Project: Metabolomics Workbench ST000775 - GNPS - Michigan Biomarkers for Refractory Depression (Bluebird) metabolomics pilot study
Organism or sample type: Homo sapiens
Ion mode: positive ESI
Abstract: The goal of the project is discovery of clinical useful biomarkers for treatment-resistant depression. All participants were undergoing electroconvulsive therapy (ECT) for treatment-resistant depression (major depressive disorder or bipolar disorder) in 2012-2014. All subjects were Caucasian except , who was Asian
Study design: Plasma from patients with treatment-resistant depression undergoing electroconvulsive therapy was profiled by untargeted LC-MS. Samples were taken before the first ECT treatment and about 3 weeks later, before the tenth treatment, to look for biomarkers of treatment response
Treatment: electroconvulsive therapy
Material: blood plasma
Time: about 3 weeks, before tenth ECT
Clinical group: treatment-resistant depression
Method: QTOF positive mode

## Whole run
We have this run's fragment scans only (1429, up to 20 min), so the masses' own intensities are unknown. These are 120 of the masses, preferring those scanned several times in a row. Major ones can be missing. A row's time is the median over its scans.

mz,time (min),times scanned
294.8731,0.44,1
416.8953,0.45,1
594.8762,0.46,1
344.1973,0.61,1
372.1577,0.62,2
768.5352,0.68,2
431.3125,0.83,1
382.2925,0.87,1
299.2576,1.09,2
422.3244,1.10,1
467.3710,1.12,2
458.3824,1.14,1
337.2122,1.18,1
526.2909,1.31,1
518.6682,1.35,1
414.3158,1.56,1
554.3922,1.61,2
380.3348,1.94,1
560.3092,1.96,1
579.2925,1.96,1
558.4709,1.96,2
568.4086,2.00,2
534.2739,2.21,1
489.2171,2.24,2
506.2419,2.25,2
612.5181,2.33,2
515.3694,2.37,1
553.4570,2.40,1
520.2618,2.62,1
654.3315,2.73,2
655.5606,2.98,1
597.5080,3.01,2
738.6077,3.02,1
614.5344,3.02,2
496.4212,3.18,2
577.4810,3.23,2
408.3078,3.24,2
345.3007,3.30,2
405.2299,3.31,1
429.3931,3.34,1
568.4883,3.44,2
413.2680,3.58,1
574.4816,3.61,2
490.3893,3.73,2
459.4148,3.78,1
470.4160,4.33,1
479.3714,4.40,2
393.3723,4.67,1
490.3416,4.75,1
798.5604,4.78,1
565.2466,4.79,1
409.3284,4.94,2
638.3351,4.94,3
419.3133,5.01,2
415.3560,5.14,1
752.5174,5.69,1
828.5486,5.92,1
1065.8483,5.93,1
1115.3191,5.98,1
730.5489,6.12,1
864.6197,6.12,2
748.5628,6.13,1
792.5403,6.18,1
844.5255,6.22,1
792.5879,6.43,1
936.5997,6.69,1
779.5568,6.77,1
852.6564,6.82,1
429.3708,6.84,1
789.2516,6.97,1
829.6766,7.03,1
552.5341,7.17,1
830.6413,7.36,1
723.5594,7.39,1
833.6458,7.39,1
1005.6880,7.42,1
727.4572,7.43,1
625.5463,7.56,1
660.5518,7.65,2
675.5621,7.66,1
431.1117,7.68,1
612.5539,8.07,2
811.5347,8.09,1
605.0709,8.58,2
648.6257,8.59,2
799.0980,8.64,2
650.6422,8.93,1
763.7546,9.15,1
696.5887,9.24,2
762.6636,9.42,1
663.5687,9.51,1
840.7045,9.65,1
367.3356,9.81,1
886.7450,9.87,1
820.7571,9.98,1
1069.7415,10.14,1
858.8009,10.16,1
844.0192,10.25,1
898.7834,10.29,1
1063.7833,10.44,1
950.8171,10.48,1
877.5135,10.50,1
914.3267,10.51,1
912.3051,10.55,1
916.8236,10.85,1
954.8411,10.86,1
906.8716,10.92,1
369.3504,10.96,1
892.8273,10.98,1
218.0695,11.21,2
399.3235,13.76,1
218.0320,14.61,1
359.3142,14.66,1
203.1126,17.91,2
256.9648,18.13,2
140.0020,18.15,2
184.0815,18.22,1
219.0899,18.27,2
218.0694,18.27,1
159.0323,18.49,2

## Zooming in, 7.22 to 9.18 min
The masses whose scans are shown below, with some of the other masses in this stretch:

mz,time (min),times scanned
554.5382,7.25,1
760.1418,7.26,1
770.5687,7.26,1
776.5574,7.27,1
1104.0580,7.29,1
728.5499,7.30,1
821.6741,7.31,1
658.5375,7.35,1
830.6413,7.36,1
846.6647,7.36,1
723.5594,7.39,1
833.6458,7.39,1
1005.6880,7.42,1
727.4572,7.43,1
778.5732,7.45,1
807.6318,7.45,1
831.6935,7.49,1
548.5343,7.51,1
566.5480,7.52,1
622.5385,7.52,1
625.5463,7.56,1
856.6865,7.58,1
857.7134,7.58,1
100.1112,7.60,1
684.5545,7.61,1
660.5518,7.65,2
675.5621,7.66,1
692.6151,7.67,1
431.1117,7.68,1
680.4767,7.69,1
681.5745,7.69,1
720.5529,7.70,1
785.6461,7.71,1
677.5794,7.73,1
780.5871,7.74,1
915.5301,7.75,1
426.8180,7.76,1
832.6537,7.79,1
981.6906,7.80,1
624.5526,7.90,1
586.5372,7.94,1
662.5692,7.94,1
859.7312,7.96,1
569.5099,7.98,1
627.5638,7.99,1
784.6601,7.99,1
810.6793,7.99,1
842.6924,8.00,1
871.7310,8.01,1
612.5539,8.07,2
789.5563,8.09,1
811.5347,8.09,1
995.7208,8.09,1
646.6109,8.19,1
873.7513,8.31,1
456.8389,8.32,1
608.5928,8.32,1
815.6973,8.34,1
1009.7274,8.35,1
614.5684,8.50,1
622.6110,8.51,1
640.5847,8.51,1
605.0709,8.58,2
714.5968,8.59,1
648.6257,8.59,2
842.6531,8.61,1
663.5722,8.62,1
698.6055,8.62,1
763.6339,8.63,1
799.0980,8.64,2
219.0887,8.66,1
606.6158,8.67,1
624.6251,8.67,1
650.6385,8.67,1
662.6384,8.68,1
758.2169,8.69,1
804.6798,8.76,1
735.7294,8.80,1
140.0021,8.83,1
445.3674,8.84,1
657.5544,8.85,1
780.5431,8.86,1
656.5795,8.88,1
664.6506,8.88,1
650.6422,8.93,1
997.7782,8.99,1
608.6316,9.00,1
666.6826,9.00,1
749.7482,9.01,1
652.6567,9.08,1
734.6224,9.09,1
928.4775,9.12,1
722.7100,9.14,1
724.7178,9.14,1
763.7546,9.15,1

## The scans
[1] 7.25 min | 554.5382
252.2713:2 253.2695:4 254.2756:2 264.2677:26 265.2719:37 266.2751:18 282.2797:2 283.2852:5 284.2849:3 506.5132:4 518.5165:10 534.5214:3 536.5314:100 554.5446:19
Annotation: Ion formula probably C35H70NO3+. What was isolated is the M+2 isotope of that ion.

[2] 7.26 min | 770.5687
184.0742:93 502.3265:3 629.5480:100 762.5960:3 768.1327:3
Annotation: The ion is C43H81NO8P+.
Peak formulas, by exact mass: 184.0742 = C5H15NO4P+ | 629.5480 = C41H73O4+

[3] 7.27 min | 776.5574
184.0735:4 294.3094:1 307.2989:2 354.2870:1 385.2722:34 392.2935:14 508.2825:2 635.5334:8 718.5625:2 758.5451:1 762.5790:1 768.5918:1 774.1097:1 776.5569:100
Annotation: The ion is C45H79NO7P+. Likely class: Glycerophospholipids.
Peak formulas, by exact mass: 184.0735 = C5H15NO4P+ | 307.2989 = C21H39O+ | 508.2825 = C27H43NO6P+ | 776.5569 = C45H79NO7P+ (precursor)

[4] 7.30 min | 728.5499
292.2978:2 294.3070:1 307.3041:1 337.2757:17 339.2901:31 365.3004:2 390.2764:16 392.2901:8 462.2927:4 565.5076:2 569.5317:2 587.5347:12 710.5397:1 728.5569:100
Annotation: C41H79NO7P+; most likely C41H78NO7P as [M+H]+. No structure assigned. Likely class: Glycerophospholipids.
Peak formulas, by exact mass: 337.2757 = C21H37O3+ | 339.2901 = C21H39O3+ | 390.2764 = C20H41NO4P+ | 569.5317 = C39H69O2+ | 728.5569 = C41H79NO7P+ (precursor)

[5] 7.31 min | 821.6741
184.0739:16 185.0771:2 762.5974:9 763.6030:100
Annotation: Ion formula probably C45H94N2O8P+.
Peak formulas, by exact mass: 184.0739 = C5H15NO4P+ | 763.6030 = C41H84N2O8P+ (C4H10 lost)

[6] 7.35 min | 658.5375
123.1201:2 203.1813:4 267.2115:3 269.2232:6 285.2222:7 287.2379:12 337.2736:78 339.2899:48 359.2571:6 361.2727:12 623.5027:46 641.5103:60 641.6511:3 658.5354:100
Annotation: Level 3: DG 38:6 | C41H68O5 | [M+NH4]+.
Peak formulas, by exact mass: 203.1813 = C15H23+ | 267.2115 = C20H27+ | 285.2222 = C20H29O+ | 287.2379 = C20H31O+ | 337.2736 = C21H37O3+ | 339.2899 = C21H39O3+ | 359.2571 = C23H35O3+ | 361.2727 = C23H37O3+ | 623.5027 = C41H67O4+ (H2O + NH3 lost) | 658.5354 = C41H72NO5+ (precursor)

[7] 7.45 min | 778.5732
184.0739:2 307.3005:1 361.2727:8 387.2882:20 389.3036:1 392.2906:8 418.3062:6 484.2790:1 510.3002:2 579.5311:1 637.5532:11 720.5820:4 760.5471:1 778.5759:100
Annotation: The ion is C45H81NO7P+.
Peak formulas, by exact mass: 184.0739 = C5H15NO4P+ | 307.3005 = C21H39O+ | 361.2727 = C23H37O3+ | 387.2882 = C25H39O3+ | 392.2906 = C24H40O4+• | 418.3062 = C26H42O4+• | 510.3002 = C27H45NO6P+ | 778.5759 = C45H81NO7P+ (precursor)

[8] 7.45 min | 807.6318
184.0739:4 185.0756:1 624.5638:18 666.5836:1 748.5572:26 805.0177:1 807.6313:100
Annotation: The ion is C45H89N2NaO6P+.

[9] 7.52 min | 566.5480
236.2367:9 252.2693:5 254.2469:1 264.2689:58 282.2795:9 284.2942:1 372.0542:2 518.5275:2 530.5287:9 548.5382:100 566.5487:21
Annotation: The fragments point to ceramide: Cer 18:1;O2/18:0, C36H71NO3, [M+H]+. Double-bond positions are not determined.
Peak formulas, by exact mass: 236.2367 = C16H30N+ | 252.2693 = C17H34N+ | 264.2689 = C18H34N+ | 282.2795 = C18H36NO+ | 530.5287 = C36H68NO+ (2 H2O lost) | 548.5382 = C36H70NO2+ (H2O lost) | 566.5487 = C36H72NO3+ (precursor)

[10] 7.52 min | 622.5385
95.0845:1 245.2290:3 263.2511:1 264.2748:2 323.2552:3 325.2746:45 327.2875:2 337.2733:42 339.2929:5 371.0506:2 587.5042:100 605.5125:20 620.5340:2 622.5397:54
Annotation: Fragments are those of a diacylglycerol. Mass fits DG 17:1_18:2, C38H68O5, as [M+NH4]+.
Peak formulas, by exact mass: 325.2746 = C20H37O3+ | 337.2733 = C21H37O3+ | 587.5042 = C38H67O4+ (H2O + NH3 lost) | 605.5125 = C38H69O5+ (NH3 lost) | 622.5397 = C38H72NO5+ (precursor)

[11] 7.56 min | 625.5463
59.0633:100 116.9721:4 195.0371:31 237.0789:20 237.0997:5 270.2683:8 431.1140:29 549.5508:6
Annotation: Ion formula probably C37H73N2O5+. This ion alone may not settle the call.

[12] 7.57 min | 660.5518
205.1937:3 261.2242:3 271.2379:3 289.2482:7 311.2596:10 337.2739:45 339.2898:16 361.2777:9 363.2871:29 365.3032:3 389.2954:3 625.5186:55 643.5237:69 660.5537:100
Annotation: diacylglycerol; DG 38:5; C41H70O5; [M+NH4]+.
Peak formulas, by exact mass: 311.2596 = C19H35O3+ | 337.2739 = C21H37O3+ | 339.2898 = C21H39O3+ | 361.2777 = C26H35N+• | 625.5186 = C41H69O4+ (H2O + NH3 lost) | 660.5537 = C41H74NO5+ (precursor)

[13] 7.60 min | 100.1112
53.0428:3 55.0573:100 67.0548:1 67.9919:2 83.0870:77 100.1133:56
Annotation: Ion formula probably C6H14N+. This spectrum alone may not be enough to confirm it.

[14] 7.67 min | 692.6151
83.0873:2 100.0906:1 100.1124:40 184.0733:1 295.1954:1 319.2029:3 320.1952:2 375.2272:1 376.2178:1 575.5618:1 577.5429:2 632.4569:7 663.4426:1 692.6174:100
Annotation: C43H82NO5+; most likely C43H81NO5 as [M+H]+. No structure assigned.
Peak formulas, by exact mass: 100.1124 = C6H14N+ | 692.6174 = C43H82NO5+ (precursor)

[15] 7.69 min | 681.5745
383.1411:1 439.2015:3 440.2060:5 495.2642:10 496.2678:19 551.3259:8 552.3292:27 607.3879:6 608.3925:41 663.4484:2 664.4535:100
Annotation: Ion formula probably C40H77N2O6+. This spectrum alone may not be enough to confirm it. Much of the strong signal is not assigned to this ion.

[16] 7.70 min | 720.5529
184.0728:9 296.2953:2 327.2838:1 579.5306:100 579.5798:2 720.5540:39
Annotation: The ion is C39H79NO8P+. Likely class: Glycerophospholipids.
Peak formulas, by exact mass: 184.0728 = C5H15NO4P+ | 720.5540 = C39H79NO8P+ (precursor)

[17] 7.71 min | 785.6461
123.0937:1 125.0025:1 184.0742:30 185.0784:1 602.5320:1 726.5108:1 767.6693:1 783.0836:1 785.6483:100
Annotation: [M+H]+ of SM 40:2;O2, C45H89N2O6P (rule-based lipid annotation).
Peak formulas, by exact mass: 184.0742 = C5H15NO4P+ | 785.6483 = C45H90N2O6P+ (precursor)

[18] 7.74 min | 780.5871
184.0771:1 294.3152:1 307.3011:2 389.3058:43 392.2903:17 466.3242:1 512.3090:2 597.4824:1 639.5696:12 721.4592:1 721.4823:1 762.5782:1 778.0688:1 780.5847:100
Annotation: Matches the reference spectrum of PE O-40:5: C45H82NO7P, ion [M+H]+.
Peak formulas, by exact mass: 307.3011 = C21H39O+ | 389.3058 = C25H41O3+ | 639.5696 = C43H75O3+ | 780.5847 = C45H83NO7P+ (precursor)

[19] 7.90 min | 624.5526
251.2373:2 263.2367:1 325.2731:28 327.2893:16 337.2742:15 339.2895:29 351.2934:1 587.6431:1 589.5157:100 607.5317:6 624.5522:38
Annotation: Level 3: DG 35:2 | C38H70O5 | [M+NH4]+.
Peak formulas, by exact mass: 325.2731 = C20H37O3+ | 327.2893 = C20H39O3+ | 337.2742 = C21H37O3+ | 339.2895 = C21H39O3+ | 607.5317 = C38H71O5+ (NH3 lost) | 624.5522 = C38H74NO5+ (precursor)

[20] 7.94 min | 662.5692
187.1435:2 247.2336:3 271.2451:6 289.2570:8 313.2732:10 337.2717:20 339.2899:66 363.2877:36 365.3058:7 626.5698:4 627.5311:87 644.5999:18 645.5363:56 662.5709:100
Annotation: Ion formula probably C41H76NO5+. A better scan would help confirm this.

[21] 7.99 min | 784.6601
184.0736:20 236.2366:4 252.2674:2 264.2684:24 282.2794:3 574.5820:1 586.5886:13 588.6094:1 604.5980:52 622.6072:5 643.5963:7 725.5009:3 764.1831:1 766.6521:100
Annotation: The ion is C46H90NO8+.

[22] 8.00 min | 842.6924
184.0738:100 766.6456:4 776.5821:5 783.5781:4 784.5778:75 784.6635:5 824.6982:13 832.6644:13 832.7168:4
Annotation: Precursor ion composition C49H97NO7P+; no structure assigned.
Peak formulas, by exact mass: 184.0738 = C5H15NO4P+ | 766.6456 = C46H89NO5P+ (C3H8O2 lost) | 784.6635 = C46H91NO6P+ (C3H6O lost)

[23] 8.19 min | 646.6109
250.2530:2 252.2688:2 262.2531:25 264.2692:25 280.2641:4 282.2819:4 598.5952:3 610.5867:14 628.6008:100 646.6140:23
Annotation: C42H80NO3+; most likely C42H79NO3 as [M+H]+. No structure assigned. Likely class: Sphingolipids.
Peak formulas, by exact mass: 262.2531 = C18H32N+ | 264.2692 = C18H34N+ | 628.6008 = C42H78NO2+ (H2O lost) | 646.6140 = C42H80NO3+ (precursor)

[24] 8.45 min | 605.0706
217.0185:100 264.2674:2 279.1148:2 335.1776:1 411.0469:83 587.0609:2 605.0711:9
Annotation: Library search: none. Ranked ion formulas (unconfirmed): C21H21N2O19+ 0.12.

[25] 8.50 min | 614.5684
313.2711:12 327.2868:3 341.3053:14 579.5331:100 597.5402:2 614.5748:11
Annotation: Ion formula probably C37H76NO5+.
Peak formulas, by exact mass: 341.3053 = C21H41O3+ | 579.5331 = C37H71O4+ (H2O + NH3 lost) | 614.5748 = C37H76NO5+ (precursor)

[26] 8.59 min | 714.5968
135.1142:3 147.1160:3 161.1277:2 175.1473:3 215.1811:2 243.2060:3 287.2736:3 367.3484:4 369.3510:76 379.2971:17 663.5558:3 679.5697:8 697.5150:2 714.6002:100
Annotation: Ion formula probably C45H80NO5+. A better scan would help confirm this.
Peak formulas, by exact mass: 369.3510 = C27H45+ | 679.5697 = C45H75O4+ (H2O + NH3 lost) | 714.6002 = C45H80NO5+ (precursor)

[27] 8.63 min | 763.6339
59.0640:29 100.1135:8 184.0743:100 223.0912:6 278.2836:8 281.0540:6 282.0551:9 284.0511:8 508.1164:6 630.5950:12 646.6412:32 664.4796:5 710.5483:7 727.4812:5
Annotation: The ion is C42H88N2O7P+.
Peak formulas, by exact mass: 184.0743 = C5H15NO4P+ | 278.2836 = C19H36N+ | 630.5950 = C38H81NO3P+

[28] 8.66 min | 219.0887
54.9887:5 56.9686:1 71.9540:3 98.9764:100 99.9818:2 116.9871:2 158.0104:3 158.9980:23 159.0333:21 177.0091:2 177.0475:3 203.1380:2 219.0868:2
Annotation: Likely metal adduct ion.

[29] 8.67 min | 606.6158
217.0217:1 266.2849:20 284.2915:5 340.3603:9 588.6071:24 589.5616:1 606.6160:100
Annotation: The ion is C40H80NO2+.
Peak formulas, by exact mass: 266.2849 = C18H36N+ | 340.3603 = C22H46NO+ | 588.6071 = C40H78NO+ (H2O lost) | 606.6160 = C40H80NO2+ (precursor)

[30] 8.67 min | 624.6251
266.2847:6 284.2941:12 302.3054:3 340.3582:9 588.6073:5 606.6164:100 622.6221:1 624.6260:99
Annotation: C40H81NO3, seen as [M+H]+: Cer 40:0;O2.
Peak formulas, by exact mass: 266.2847 = C18H36N+ | 284.2941 = C18H38NO+ | 302.3054 = C18H40NO2+ | 340.3582 = C22H46NO+ | 588.6073 = C40H78NO+ (2 H2O lost) | 606.6164 = C40H80NO2+ (H2O lost)

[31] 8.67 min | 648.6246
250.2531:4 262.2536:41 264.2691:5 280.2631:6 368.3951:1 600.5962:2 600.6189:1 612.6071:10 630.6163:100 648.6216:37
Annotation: The ion is C42H82NO3+.
Peak formulas, by exact mass: 262.2536 = C18H32N+ | 264.2691 = C18H34N+ | 280.2631 = C18H34NO+ | 612.6071 = C42H78NO+ (2 H2O lost) | 630.6163 = C42H80NO2+ (H2O lost)

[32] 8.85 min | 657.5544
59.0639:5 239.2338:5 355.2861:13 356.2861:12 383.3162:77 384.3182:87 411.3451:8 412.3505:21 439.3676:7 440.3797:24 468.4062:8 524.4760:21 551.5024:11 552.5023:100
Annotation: Ion formula probably C41H78KO3+. This ion alone may not settle the call.

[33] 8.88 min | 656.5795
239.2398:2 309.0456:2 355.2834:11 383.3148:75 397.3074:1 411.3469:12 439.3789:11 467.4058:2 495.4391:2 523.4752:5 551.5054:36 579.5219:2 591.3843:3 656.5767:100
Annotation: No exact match. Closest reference: TG 39:0 ([M+NH4]+ 698.6293), shifted by -42.0470 (-C3H6). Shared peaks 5, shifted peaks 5. Formula C39H74O6, [M+NH4]+. Probably C3H6 fewer (shorter chain); the site is not known. The scaffold is a hypothesis.
Peak formulas, by exact mass: 355.2834 = C21H39O4+ | 383.3148 = C23H43O4+ | 411.3469 = C25H47O4+ | 439.3789 = C27H51O4+ | 495.4391 = C31H59O4+ | 656.5767 = C39H78NO6+ (precursor)

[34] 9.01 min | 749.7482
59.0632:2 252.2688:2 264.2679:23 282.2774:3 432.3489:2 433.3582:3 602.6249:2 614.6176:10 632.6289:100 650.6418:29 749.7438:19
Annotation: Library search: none. Ranked ion formulas (unconfirmed): C53H97O+ 0.30.

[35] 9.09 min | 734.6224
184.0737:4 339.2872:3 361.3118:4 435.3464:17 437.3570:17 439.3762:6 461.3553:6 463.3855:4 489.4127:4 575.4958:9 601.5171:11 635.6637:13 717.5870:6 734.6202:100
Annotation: Precursor ion composition C45H84NO6+; no structure assigned.
Peak formulas, by exact mass: 361.3118 = C24H41O2+ | 435.3464 = C27H47O4+ | 575.4958 = C36H65NO4+• | 601.5171 = C39H69O4+

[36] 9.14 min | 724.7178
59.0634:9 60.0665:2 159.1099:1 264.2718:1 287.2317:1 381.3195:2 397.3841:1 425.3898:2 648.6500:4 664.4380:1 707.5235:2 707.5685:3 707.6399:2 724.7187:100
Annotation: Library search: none. Formula: undetermined.

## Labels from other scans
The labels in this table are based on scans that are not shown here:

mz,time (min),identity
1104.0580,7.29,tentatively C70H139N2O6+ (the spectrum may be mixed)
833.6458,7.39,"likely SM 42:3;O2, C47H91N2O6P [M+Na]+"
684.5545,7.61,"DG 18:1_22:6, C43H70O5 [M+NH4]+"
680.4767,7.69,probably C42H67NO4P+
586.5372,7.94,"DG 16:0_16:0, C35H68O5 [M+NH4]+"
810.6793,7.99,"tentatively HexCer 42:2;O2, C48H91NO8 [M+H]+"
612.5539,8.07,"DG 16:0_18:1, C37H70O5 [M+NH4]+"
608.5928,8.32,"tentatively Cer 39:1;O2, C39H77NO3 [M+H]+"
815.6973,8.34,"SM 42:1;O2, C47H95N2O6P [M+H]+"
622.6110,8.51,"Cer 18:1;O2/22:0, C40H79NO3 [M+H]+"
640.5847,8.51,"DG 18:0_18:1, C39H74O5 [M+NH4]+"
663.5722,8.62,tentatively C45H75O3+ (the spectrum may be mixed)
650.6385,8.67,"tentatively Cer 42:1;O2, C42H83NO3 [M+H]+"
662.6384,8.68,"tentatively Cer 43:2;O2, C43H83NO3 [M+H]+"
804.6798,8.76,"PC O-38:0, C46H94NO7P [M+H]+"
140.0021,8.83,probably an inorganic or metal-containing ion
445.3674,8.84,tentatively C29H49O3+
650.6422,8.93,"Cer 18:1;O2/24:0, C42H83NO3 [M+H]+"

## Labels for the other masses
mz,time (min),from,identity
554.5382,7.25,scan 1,perhaps an isotope peak of C35H70NO3+
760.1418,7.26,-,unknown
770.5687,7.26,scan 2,C43H81NO8P+
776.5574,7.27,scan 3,C45H79NO7P+
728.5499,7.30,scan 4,probably C41H78NO7P [M+H]+
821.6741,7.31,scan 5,tentatively C45H94N2O8P+
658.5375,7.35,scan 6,"DG 38:6, C41H68O5 [M+NH4]+"
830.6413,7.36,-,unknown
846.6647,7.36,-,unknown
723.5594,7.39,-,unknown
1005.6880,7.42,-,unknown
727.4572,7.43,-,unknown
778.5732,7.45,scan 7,C45H81NO7P+
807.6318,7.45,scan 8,probably C45H89N2NaO6P+
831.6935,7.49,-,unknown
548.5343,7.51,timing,probably [M+H-H2O]+ of the molecule that gives 566.5480 (Cer 18:1;O2/18:0)
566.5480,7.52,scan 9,"Cer 18:1;O2/18:0, C36H71NO3 [M+H]+"
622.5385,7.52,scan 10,"DG 17:1_18:2, C38H68O5 [M+NH4]+"
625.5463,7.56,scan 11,tentatively C37H73N2O5+
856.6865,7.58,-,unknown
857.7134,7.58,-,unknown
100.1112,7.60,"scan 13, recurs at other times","tentatively C6H14N+ (perhaps background, or a peak's tail)"
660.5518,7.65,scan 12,"DG 38:5, C41H70O5 [M+NH4]+"
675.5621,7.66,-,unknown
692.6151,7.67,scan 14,probably C43H81NO5 [M+H]+
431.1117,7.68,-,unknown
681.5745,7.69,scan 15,tentatively C40H77N2O6+ (the spectrum may be mixed)
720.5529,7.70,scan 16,C39H79NO8P+
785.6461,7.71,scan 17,"SM 40:2;O2, C45H89N2O6P [M+H]+"
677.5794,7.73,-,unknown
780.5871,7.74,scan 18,"putatively PE O-40:5, C45H82NO7P [M+H]+"
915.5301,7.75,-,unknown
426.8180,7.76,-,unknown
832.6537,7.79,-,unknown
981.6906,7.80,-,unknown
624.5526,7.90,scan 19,"DG 35:2, C38H70O5 [M+NH4]+"
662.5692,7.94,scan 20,tentatively C41H76NO5+
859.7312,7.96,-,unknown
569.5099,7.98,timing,probably [M+H]+ of the molecule that gives 586.5372 (DG 16:0_16:0)
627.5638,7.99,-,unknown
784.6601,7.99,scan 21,probably C46H90NO8+
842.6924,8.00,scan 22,C49H97NO7P+
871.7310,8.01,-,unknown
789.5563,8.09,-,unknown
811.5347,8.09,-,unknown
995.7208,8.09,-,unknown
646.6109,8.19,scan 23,probably C42H79NO3 [M+H]+
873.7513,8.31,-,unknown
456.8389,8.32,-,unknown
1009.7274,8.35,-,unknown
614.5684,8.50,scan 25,tentatively C37H76NO5+
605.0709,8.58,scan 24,unknown
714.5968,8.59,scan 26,tentatively C45H80NO5+
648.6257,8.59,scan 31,C42H82NO3+
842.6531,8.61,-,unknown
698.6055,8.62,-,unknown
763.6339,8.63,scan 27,C42H88N2O7P+
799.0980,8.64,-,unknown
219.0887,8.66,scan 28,probably a metal adduct ion
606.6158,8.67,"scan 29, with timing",probably [M+H-H2O]+ of the molecule that gives 624.6251 (putatively Cer 40:0;O2)
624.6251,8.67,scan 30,"putatively Cer 40:0;O2, C40H81NO3 [M+H]+"
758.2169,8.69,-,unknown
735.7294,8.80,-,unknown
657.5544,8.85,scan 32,tentatively C41H78KO3+
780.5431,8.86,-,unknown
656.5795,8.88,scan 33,probably C39H74O6 [M+NH4]+
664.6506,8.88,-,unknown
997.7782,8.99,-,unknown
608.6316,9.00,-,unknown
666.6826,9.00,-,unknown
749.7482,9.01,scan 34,unknown
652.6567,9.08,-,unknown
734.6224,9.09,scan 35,C45H84NO6+
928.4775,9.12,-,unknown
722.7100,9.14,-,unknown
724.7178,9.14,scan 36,unknown
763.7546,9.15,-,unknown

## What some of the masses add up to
- At 7.52 min, 2 masses probably come from one molecule, Cer 18:1;O2/18:0 (C36H71NO3): 566.5480 [M+H]+ and 548.5343 [M+H-H2O]+.
- At 7.94 min, 2 masses probably come from one molecule, DG 16:0_16:0 (C35H68O5): 586.5372 [M+NH4]+ and 569.5099 [M+H]+.
- At 8.67 min, 2 masses probably come from one molecule, putatively Cer 40:0;O2 (C40H81NO3): 624.6251 [M+H]+ and 606.6158 [M+H-H2O]+.